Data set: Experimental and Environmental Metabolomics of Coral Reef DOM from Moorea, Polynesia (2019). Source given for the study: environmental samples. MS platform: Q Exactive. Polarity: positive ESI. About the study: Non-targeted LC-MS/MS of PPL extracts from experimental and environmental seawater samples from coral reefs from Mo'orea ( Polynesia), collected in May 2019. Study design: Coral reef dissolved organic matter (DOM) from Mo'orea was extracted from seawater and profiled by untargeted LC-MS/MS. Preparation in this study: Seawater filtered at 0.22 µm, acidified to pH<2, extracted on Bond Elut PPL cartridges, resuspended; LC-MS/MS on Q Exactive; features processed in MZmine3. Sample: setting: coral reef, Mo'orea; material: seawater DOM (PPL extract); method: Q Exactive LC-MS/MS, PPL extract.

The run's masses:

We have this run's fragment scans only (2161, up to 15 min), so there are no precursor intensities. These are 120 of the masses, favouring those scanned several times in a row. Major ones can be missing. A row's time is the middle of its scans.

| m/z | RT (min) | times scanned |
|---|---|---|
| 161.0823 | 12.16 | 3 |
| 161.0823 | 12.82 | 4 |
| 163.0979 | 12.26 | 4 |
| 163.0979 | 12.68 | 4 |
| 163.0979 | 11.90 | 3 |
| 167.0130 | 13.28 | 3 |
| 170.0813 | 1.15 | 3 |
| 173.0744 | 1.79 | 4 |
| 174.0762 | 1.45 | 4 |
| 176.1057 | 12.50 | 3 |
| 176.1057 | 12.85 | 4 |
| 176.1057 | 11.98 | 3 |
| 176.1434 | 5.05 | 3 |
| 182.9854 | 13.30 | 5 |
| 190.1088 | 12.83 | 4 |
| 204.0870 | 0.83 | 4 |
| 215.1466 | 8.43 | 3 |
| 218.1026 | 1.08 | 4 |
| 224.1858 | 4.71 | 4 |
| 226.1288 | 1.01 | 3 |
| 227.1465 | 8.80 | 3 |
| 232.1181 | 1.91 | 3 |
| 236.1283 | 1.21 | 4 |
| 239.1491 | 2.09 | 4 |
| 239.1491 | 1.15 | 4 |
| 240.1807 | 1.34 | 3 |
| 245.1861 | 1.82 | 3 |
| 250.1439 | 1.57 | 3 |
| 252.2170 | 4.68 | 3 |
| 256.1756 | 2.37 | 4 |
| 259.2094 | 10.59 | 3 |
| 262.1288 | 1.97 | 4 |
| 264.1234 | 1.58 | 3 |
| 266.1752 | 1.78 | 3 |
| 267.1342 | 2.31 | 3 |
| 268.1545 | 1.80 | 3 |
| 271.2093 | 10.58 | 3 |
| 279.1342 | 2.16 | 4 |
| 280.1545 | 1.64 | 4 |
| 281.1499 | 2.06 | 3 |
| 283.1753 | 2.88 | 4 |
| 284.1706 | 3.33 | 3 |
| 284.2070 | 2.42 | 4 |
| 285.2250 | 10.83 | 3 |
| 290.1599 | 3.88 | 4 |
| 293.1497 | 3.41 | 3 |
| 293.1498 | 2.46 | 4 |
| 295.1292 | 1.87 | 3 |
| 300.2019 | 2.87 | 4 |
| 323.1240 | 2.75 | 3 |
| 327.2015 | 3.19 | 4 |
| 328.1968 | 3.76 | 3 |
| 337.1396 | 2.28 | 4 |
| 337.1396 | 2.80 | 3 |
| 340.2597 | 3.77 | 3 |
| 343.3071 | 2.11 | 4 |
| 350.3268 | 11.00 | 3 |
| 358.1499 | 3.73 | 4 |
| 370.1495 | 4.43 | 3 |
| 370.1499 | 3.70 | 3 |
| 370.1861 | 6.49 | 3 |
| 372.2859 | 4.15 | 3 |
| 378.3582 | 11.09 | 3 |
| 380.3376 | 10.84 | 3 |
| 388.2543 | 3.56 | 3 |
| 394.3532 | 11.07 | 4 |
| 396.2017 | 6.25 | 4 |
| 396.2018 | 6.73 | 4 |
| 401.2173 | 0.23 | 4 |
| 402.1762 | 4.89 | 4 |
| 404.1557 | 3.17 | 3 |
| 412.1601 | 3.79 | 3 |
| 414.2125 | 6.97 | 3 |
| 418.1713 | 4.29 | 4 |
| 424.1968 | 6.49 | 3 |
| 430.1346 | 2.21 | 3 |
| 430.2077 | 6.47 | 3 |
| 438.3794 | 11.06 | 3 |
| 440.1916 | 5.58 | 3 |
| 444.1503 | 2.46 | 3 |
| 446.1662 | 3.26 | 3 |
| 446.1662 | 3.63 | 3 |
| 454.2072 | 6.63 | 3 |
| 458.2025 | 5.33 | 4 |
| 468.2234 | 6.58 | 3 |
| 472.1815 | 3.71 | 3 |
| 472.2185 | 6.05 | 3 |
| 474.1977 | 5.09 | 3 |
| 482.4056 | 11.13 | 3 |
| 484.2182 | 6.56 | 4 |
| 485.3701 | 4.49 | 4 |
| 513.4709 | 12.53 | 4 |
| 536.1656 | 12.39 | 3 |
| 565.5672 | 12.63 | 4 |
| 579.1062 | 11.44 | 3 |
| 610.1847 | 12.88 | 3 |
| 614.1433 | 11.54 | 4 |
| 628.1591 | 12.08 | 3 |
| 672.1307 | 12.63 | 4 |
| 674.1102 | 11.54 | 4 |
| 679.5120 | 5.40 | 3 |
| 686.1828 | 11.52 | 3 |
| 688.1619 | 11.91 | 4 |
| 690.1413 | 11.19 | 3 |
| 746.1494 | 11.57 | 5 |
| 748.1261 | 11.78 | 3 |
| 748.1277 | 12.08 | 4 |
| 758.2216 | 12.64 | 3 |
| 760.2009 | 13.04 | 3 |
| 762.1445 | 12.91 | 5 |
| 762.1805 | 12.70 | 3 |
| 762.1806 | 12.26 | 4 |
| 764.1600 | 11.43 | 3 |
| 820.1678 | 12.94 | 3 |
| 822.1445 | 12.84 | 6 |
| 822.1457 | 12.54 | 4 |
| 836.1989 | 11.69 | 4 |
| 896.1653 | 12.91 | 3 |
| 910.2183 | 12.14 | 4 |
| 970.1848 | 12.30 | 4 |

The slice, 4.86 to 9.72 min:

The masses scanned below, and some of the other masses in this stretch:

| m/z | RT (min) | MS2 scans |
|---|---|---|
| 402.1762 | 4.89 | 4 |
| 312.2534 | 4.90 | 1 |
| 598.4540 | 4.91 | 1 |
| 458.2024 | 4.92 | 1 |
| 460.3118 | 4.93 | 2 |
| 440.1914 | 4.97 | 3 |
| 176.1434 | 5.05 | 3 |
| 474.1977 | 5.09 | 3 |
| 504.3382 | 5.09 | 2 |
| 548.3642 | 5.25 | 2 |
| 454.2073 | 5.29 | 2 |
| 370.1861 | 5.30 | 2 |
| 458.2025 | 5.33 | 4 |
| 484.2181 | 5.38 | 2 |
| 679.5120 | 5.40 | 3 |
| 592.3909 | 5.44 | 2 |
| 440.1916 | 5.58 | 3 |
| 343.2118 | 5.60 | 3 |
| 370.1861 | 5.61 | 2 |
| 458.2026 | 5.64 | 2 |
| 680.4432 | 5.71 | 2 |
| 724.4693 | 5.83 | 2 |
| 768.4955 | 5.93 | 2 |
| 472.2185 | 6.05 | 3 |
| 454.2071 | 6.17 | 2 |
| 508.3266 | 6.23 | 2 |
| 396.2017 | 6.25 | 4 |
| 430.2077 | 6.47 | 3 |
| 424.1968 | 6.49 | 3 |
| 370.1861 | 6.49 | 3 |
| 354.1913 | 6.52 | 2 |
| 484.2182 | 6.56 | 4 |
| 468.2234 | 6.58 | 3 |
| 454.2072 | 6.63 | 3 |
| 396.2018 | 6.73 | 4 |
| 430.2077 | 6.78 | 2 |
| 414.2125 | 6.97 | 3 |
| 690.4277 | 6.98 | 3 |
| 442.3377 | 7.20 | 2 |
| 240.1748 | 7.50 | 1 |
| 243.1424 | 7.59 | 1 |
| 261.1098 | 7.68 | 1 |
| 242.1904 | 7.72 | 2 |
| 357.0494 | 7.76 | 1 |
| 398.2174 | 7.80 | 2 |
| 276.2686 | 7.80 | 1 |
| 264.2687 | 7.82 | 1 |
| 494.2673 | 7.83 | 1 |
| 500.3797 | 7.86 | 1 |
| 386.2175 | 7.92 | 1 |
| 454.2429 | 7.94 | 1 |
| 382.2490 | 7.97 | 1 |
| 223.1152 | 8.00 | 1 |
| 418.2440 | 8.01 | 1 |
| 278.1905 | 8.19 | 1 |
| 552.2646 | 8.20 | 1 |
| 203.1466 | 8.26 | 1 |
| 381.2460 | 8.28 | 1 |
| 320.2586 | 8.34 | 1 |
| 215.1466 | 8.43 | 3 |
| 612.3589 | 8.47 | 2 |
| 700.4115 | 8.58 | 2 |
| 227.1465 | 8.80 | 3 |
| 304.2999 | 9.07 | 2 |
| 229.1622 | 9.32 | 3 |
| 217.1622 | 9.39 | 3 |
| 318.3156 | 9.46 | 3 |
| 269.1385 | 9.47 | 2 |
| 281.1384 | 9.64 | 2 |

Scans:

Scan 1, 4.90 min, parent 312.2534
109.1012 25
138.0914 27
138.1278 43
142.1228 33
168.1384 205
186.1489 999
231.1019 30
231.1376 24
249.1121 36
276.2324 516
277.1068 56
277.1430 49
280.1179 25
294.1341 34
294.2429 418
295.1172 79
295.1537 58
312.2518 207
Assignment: Ion C18H34NO3+, likely [M+H]+ of C18H33NO3; structure open.
Assigned peaks:
  138.1278 C9H16N+
  168.1384 C10H18NO+
  186.1489 C10H20NO2+
  276.2324 C18H30NO+
  294.2429 C18H32NO2+
  312.2518 C18H34NO3+ (precursor)

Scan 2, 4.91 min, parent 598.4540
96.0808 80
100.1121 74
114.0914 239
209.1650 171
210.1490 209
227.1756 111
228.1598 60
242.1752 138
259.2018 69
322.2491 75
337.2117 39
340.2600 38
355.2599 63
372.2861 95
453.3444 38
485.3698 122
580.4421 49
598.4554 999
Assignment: Ion C31H60N5O6+, likely [M+H]+ of C31H59N5O6; structure open.
Assigned peaks:
  96.0808 C6H10N+
  100.1121 C6H14N+
  114.0914 C6H12NO+
  209.1650 C12H21N2O+
  210.1490 C12H20NO2+
  227.1756 C12H23N2O2+
  228.1598 C12H22NO3+
  242.1752 C13H24NO3+
  259.2018 C13H27N2O3+
  322.2491 C18H32N3O2+
  337.2117 C18H29N2O4+
  340.2600 C18H34N3O3+
  355.2599 C19H35N2O4+
  372.2861 C19H38N3O4+
  453.3444 C24H45N4O4+
  485.3698 C25H49N4O5+
  580.4421 C31H58N5O5+
  598.4554 C31H60N5O6+ (precursor)
Chance of each structure for C31H59N5O6 [M+H]+:
  COC(=O)CCCCCNC(=O)CCCCCNC(=O)CCCCCNC(=O)CCCCCNC(=O)CCCCCN (in silico), p=18%
  not listed, p=82%

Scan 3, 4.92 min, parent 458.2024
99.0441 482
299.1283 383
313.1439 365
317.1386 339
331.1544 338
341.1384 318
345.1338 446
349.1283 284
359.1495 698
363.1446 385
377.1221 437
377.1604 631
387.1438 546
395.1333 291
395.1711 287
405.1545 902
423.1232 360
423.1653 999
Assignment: Ion C21H32NO10+, likely [M+NH4]+ of C21H28O10; structure open.
Assigned peaks:
  99.0441 C5H7O2+
  299.1283 C18H19O4+
  313.1439 C19H21O4+
  317.1386 C18H21O5+
  331.1544 C19H23O5+
  341.1384 C20H21O5+
  345.1338 C19H21O6+
  349.1283 C18H21O7+
  359.1495 C20H23O6+
  363.1446 C19H23O7+
  377.1221 C19H21O8+
  377.1604 C20H25O7+
  387.1438 C21H23O7+
  395.1333 C19H23O9+
  395.1711 C20H27O8+
  405.1545 C21H25O8+
  423.1653 C21H27O9+

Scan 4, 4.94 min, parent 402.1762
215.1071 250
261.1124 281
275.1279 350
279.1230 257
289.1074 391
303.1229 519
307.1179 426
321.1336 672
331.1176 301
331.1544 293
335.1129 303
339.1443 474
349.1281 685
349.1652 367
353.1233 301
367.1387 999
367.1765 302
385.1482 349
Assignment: Ion C18H28NO9+, likely [M+NH4]+ of C18H24O9; structure open.
Assigned peaks:
  215.1071 C14H15O2+
  261.1124 C15H17O4+
  275.1279 C16H19O4+
  279.1230 C15H19O5+
  289.1074 C16H17O5+
  303.1229 C17H19O5+
  307.1179 C16H19O6+
  321.1336 C17H21O6+
  331.1176 C18H19O6+
  335.1129 C17H19O7+
  339.1443 C17H23O7+
  349.1281 C18H21O7+
  353.1233 C17H21O8+
  367.1387 C18H23O8+

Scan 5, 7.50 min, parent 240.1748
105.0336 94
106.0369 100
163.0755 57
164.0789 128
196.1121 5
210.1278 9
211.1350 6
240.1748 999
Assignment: Best ion formula, uncertain: C17H22N+. Another ion of the same compound would help confirm this.

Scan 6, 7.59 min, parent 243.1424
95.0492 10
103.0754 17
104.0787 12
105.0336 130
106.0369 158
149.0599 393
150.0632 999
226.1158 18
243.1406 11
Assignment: Best ion formula, uncertain: C12H20NO4+. The selected precursor is its M+1 isotope peak.

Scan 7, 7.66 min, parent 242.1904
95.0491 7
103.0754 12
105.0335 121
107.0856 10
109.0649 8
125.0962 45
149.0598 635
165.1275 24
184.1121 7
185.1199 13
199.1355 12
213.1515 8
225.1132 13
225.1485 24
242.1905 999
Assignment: Best ion formula, uncertain: C17H24N+. This scan alone may not settle the call.

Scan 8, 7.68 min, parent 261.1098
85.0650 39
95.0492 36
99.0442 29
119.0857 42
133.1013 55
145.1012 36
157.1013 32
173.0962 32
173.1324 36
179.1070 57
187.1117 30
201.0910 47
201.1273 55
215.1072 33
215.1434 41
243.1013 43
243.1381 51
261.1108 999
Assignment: Ion C13H18NaO4+, likely [M+Na]+ of C13H18O4; structure open.
Assigned peaks:
  85.0650 C5H9O+
  95.0492 C6H7O+
  99.0442 C5H7O2+
  119.0857 C9H11+
  133.1013 C10H13+
  145.1012 C11H13+
  157.1013 C12H13+
  173.0962 C12H13O+
  179.1070 C11H15O2+
  187.1117 C13H15O+
  201.0910 C13H13O2+
  261.1108 C13H18NaO4+ (precursor)

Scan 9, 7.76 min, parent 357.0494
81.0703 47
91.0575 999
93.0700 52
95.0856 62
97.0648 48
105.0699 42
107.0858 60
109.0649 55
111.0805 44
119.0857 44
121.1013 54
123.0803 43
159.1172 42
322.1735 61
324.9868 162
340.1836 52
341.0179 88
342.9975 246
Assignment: Ranked ion formulas (unconfirmed): C15H18ClN2O2S2+, score 0.75. Top candidate: [M+H]+ of C15H17ClN2O2S2. Assuming C15H18ClN2O2S2+: fragment formulas: 341.0179 C14H14ClN2O2S2+, 159.1172 C12H15+, 123.0803 C8H11O+, 121.1013 C9H13+, 119.0857 C9H11+, 111.0805 C7H11O+, 109.0649 C7H9O+, 107.0858 C8H11+, 105.0699 C8H9+, 97.0648 C6H9O+, 95.0856 C7H11+, 93.0700 C7H9+, 91.0575 C4H11S+, 81.0703 C6H9+.

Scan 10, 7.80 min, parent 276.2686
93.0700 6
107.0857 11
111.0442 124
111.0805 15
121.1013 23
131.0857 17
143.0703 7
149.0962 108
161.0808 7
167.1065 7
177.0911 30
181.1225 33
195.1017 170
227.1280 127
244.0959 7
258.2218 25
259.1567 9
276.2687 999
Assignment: Best ion formula, uncertain: C19H34N+. This scan alone may not settle the call.

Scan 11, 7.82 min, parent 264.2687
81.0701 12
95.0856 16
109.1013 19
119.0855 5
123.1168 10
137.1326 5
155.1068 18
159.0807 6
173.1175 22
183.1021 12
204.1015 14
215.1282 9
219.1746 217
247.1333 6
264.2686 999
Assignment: Ion formula C18H34N+; adduct and structure open. This scan alone may not settle the call.

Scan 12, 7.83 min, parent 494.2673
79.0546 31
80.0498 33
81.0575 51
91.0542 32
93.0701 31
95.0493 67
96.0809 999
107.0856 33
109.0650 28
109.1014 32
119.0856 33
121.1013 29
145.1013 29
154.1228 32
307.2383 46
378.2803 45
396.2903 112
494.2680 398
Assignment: Losses from the precursor: H3PO4 to 396.2903. Small ions: 96.0809 C6H10N+, 95.0493 C6H7O+.

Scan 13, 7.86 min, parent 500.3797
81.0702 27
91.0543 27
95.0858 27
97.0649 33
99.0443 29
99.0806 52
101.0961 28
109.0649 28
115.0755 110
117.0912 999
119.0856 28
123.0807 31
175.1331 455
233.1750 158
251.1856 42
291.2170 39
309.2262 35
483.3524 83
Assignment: Likely PPG (8), CC(O)COC(C)COC(C)COC(C)COC(C)COC(C)COC(C)COC(C)CO (C24H50O9, [M+NH4]+).
Assigned peaks:
  99.0806 C6H11O+
  115.0755 C6H11O2+
  117.0912 C6H13O2+
  175.1331 C9H19O3+
  233.1750 C12H25O4+
  251.1856 C12H27O5+
  483.3524 C24H51O9+
Chance of each structure for C24H50O9 [M+NH4]+:
  PPG (8), CC(O)COC(C)COC(C)COC(C)COC(C)COC(C)COC(C)COC(C)CO, p=75%
  OCCCOCCCOCCCOCCCOCCCOCCCOCCCOCCCO, p=5%
  CC(O)COC(C)COC(C)COC(C)COCC(C)OCC(C)OCC(C)OCC(C)O, p=4%
  not listed, p=16%

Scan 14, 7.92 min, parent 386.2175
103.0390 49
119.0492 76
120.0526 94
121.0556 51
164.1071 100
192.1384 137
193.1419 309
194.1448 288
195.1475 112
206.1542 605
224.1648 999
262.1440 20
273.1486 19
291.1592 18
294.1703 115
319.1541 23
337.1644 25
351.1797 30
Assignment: Ion C19H32NO7+, likely [M+H]+ of C19H31NO7; structure open. This scan alone may not settle the call.
Assigned peaks:
  103.0390 C4H7O3+
  119.0492 C8H7O+
  164.1071 C10H14NO+
  192.1384 C12H18NO+
  206.1542 C13H20NO+
  224.1648 C13H22NO2+
  294.1703 C16H24NO4+

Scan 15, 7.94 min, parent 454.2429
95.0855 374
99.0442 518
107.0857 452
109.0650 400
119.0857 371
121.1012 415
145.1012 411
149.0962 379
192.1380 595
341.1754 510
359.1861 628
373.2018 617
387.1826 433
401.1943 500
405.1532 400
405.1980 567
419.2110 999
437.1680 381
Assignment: Ion formula C23H36NO8+; adduct and structure open.
Assigned peaks:
  95.0855 C7H11+
  99.0442 C5H7O2+
  107.0857 C8H11+
  109.0650 C7H9O+
  119.0857 C9H11+
  121.1012 C9H13+
  145.1012 C11H13+
  149.0962 C10H13O+
  192.1380 C12H18NO+
  341.1754 C21H25O4+
  359.1861 C21H27O5+
  373.2018 C22H29O5+

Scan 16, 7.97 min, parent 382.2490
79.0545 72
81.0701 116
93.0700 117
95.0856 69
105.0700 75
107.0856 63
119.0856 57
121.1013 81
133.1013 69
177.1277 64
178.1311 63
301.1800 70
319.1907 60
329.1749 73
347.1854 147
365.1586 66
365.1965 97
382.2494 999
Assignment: Small ions: 133.1013 C10H13+, 121.1013 C9H13+, 119.0856 C9H11+, 107.0856 C8H11+, 105.0700 C8H9+, 95.0856 C7H11+, 93.0700 C7H9+, 81.0701 C6H9+, 79.0545 C6H7+.

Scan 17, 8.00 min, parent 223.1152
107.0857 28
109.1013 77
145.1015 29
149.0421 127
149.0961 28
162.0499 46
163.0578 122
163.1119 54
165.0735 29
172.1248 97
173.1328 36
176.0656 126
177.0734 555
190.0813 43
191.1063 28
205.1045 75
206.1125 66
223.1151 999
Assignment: Ion C13H19OS+, likely [M+H]+ of C13H18OS; structure open.
Assigned peaks:
  107.0857 C8H11+
  109.1013 C8H13+
  145.1015 C11H13+
  149.0421 C9H9S+
  149.0961 C10H13O+
  163.0578 C10H11S+
  163.1119 C11H15O+
  165.0735 C10H13S+
  172.1248 C13H16+•
  173.1328 C13H17+
  176.0656 C11H12S+•
  177.0734 C11H13S+
  205.1045 C13H17S+
  206.1125 C13H18S+•
  223.1151 C13H19OS+ (precursor)

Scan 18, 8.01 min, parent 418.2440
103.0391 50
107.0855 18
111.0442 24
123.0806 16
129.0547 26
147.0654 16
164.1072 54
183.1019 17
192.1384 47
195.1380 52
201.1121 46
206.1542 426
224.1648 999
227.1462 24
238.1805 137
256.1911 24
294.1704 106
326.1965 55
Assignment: Best ion formula, uncertain: C20H36NO8+.
Assigned peaks:
  103.0391 C4H7O3+
  164.1072 C10H14NO+
  192.1384 C12H18NO+
  195.1380 C12H19O2+
  201.1121 C10H17O4+
  206.1542 C13H20NO+
  224.1648 C13H22NO2+
  238.1805 C14H24NO2+
  326.1965 C17H28NO5+

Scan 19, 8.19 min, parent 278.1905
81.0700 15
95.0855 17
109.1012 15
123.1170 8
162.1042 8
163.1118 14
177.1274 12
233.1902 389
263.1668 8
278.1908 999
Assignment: Ion formula C20H24N+; adduct and structure open. This scan alone may not settle the call.

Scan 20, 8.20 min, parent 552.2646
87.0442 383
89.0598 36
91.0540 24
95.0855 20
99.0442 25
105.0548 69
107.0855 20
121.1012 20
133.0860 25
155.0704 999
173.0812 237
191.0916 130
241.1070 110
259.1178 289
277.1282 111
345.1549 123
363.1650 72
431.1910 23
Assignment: Likely CC(O)CC(=O)OC(C)CC(=O)OC(C)CC(=O)OC(C)CC(=O)OC(C)CC(=O)OC(C)CC(=O)O (C24H38O13, [M+NH4]+). Likely class: Carboxylic acids and derivatives.
Assigned peaks:
  87.0442 C4H7O2+
  105.0548 C4H9O3+
  155.0704 C8H11O3+
  173.0812 C8H13O4+
  191.0916 C8H15O5+
  241.1070 C12H17O5+
  259.1178 C12H19O6+
  277.1282 C12H21O7+
  345.1549 C16H25O8+
  363.1650 C16H27O9+
Chance of each structure for C24H38O13 [M+NH4]+:
  CC(O)CC(=O)OC(C)CC(=O)OC(C)CC(=O)OC(C)CC(=O)OC(C)CC(=O)OC(C)CC(=O)O, p=75%
  not listed, p=25%

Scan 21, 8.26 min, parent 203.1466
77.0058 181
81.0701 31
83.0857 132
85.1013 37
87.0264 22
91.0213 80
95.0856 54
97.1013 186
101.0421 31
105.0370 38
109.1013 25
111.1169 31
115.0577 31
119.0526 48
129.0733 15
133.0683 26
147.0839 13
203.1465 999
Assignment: Ion C11H23OS+, likely [M+H]+ of C11H22OS; structure open.
Assigned peaks:
  77.0058 C2H5OS+
  81.0701 C6H9+
  83.0857 C6H11+
  85.1013 C6H13+
  87.0264 C4H7S+
  91.0213 C3H7OS+
  95.0856 C7H11+
  97.1013 C7H13+
  101.0421 C5H9S+
  105.0370 C4H9OS+
  109.1013 C8H13+
  111.1169 C8H15+
  115.0577 C6H11S+
  119.0526 C5H11OS+
  129.0733 C7H13S+
  133.0683 C6H13OS+
  147.0839 C7H15OS+
  203.1465 C11H23OS+ (precursor)

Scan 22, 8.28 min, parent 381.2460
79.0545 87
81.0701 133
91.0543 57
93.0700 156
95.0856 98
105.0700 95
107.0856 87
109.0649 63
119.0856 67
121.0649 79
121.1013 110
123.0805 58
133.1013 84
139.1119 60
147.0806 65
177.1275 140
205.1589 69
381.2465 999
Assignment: Ranked ion formulas (unconfirmed): C22H37O3S+, score 0.53. Assuming C22H37O3S+: assigned product ions: 205.1589 C14H21O+, 177.1275 C12H17O+, 147.0806 C10H11O+, 139.1119 C9H15O+, 133.1013 C10H13+, 123.0805 C8H11O+, 121.1013 C9H13+, 121.0649 C8H9O+, 119.0856 C9H11+, 109.0649 C7H9O+, 107.0856 C8H11+, 105.0700 C8H9+, 95.0856 C7H11+, 93.0700 C7H9+, 91.0543 C7H7+, 81.0701 C6H9+, 79.0545 C6H7+.

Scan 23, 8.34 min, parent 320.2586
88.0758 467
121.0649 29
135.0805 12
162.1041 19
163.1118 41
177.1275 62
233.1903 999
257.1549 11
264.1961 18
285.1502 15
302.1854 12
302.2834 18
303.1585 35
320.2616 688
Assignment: Ranked ion formulas (unconfirmed): C20H34NO2+, score 0.89. Top candidate: [M+H]+ of C20H33NO2. Assuming C20H34NO2+: fragment formulas: 233.1903 C16H25O+, 177.1275 C12H17O+, 163.1118 C11H15O+, 88.0758 C4H10NO+.

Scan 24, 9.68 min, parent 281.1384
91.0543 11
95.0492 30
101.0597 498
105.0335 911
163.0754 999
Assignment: Ion C15H21O5+, likely [M+H]+ of C15H20O5; structure open.
Assigned peaks:
  101.0597 C5H9O2+
  105.0335 C7H5O+
  163.0754 C10H11O2+

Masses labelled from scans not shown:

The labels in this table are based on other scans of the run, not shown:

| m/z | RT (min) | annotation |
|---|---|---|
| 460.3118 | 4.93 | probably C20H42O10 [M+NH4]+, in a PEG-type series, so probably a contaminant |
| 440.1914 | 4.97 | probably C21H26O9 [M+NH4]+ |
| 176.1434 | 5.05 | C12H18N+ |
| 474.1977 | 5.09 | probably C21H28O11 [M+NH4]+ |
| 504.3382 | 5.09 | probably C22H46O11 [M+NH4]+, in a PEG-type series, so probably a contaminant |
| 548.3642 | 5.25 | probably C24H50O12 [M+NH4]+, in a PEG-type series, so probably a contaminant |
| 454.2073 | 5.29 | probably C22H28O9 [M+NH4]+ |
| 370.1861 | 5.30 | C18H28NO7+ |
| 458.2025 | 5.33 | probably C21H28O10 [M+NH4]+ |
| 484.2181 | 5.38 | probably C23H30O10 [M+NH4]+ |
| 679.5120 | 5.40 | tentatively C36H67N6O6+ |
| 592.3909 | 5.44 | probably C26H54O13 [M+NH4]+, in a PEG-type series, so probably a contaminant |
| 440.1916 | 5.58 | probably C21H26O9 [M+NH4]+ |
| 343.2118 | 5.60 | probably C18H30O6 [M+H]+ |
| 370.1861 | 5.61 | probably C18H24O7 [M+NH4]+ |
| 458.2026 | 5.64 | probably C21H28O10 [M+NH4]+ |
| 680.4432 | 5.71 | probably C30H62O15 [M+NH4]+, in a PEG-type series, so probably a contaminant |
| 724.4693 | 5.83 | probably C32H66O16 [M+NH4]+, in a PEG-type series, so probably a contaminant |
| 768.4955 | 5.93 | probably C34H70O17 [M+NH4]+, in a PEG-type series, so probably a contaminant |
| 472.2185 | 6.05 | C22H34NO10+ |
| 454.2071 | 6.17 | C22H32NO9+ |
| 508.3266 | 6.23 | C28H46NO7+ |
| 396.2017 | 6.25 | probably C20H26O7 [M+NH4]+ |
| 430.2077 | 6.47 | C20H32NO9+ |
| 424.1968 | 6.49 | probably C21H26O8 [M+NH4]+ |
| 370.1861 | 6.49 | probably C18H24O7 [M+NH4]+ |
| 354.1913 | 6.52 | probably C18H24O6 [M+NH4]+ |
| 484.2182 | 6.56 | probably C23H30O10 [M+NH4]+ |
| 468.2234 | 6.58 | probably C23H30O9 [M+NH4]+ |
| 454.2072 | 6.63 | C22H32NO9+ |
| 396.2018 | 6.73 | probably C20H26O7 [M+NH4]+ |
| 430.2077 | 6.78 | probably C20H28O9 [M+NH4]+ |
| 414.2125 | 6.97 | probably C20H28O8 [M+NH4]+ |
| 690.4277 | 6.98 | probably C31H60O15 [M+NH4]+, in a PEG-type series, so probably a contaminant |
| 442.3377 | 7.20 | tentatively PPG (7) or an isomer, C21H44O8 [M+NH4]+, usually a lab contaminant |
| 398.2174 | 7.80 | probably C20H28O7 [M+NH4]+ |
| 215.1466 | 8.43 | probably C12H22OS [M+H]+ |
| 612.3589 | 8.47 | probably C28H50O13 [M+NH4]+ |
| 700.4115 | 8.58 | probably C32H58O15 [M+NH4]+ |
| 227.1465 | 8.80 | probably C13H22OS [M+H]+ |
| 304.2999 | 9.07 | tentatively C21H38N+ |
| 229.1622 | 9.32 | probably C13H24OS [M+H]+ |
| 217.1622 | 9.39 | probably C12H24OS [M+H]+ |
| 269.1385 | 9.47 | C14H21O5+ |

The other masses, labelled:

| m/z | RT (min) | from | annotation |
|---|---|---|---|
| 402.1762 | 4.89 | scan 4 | probably C18H24O9 [M+NH4]+ |
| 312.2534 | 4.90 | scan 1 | probably C18H33NO3 [M+H]+ |
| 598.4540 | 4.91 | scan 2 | probably C31H59N5O6 [M+H]+ |
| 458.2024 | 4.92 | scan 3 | probably C21H28O10 [M+NH4]+ |
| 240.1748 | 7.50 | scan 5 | tentatively C17H22N+ |
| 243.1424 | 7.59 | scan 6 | perhaps an isotope peak of C12H20NO4+ |
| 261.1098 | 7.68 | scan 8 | probably C13H18O4 [M+Na]+ |
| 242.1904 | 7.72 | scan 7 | tentatively C17H24N+ |
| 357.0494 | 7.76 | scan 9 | no label |
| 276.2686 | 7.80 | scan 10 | tentatively C19H34N+ |
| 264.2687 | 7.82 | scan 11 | probably C18H34N+ |
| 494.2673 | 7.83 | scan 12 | no label |
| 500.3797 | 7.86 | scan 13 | likely PPG (8), C24H50O9 [M+NH4]+, usually a lab contaminant |
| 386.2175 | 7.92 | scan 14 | probably C19H31NO7 [M+H]+ |
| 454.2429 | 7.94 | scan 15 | C23H36NO8+ |
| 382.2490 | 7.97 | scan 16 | no label |
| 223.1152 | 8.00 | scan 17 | probably C13H18OS [M+H]+ |
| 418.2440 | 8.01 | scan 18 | tentatively C20H36NO8+ |
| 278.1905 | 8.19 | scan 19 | probably C20H24N+ |
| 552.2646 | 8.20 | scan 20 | likely CC(O)CC(=O)OC(C)CC(=O)OC(C)CC(=O)OC(C)CC(=O)OC(C)CC(=O)OC(C)CC(=O)O, C24H38O13 [M+NH4]+, usually a lab contaminant |
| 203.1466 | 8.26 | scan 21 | probably C11H22OS [M+H]+ |
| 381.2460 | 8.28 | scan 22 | no label |
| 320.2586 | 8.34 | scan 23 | no label |
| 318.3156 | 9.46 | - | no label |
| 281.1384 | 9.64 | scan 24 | probably C15H20O5 [M+H]+ |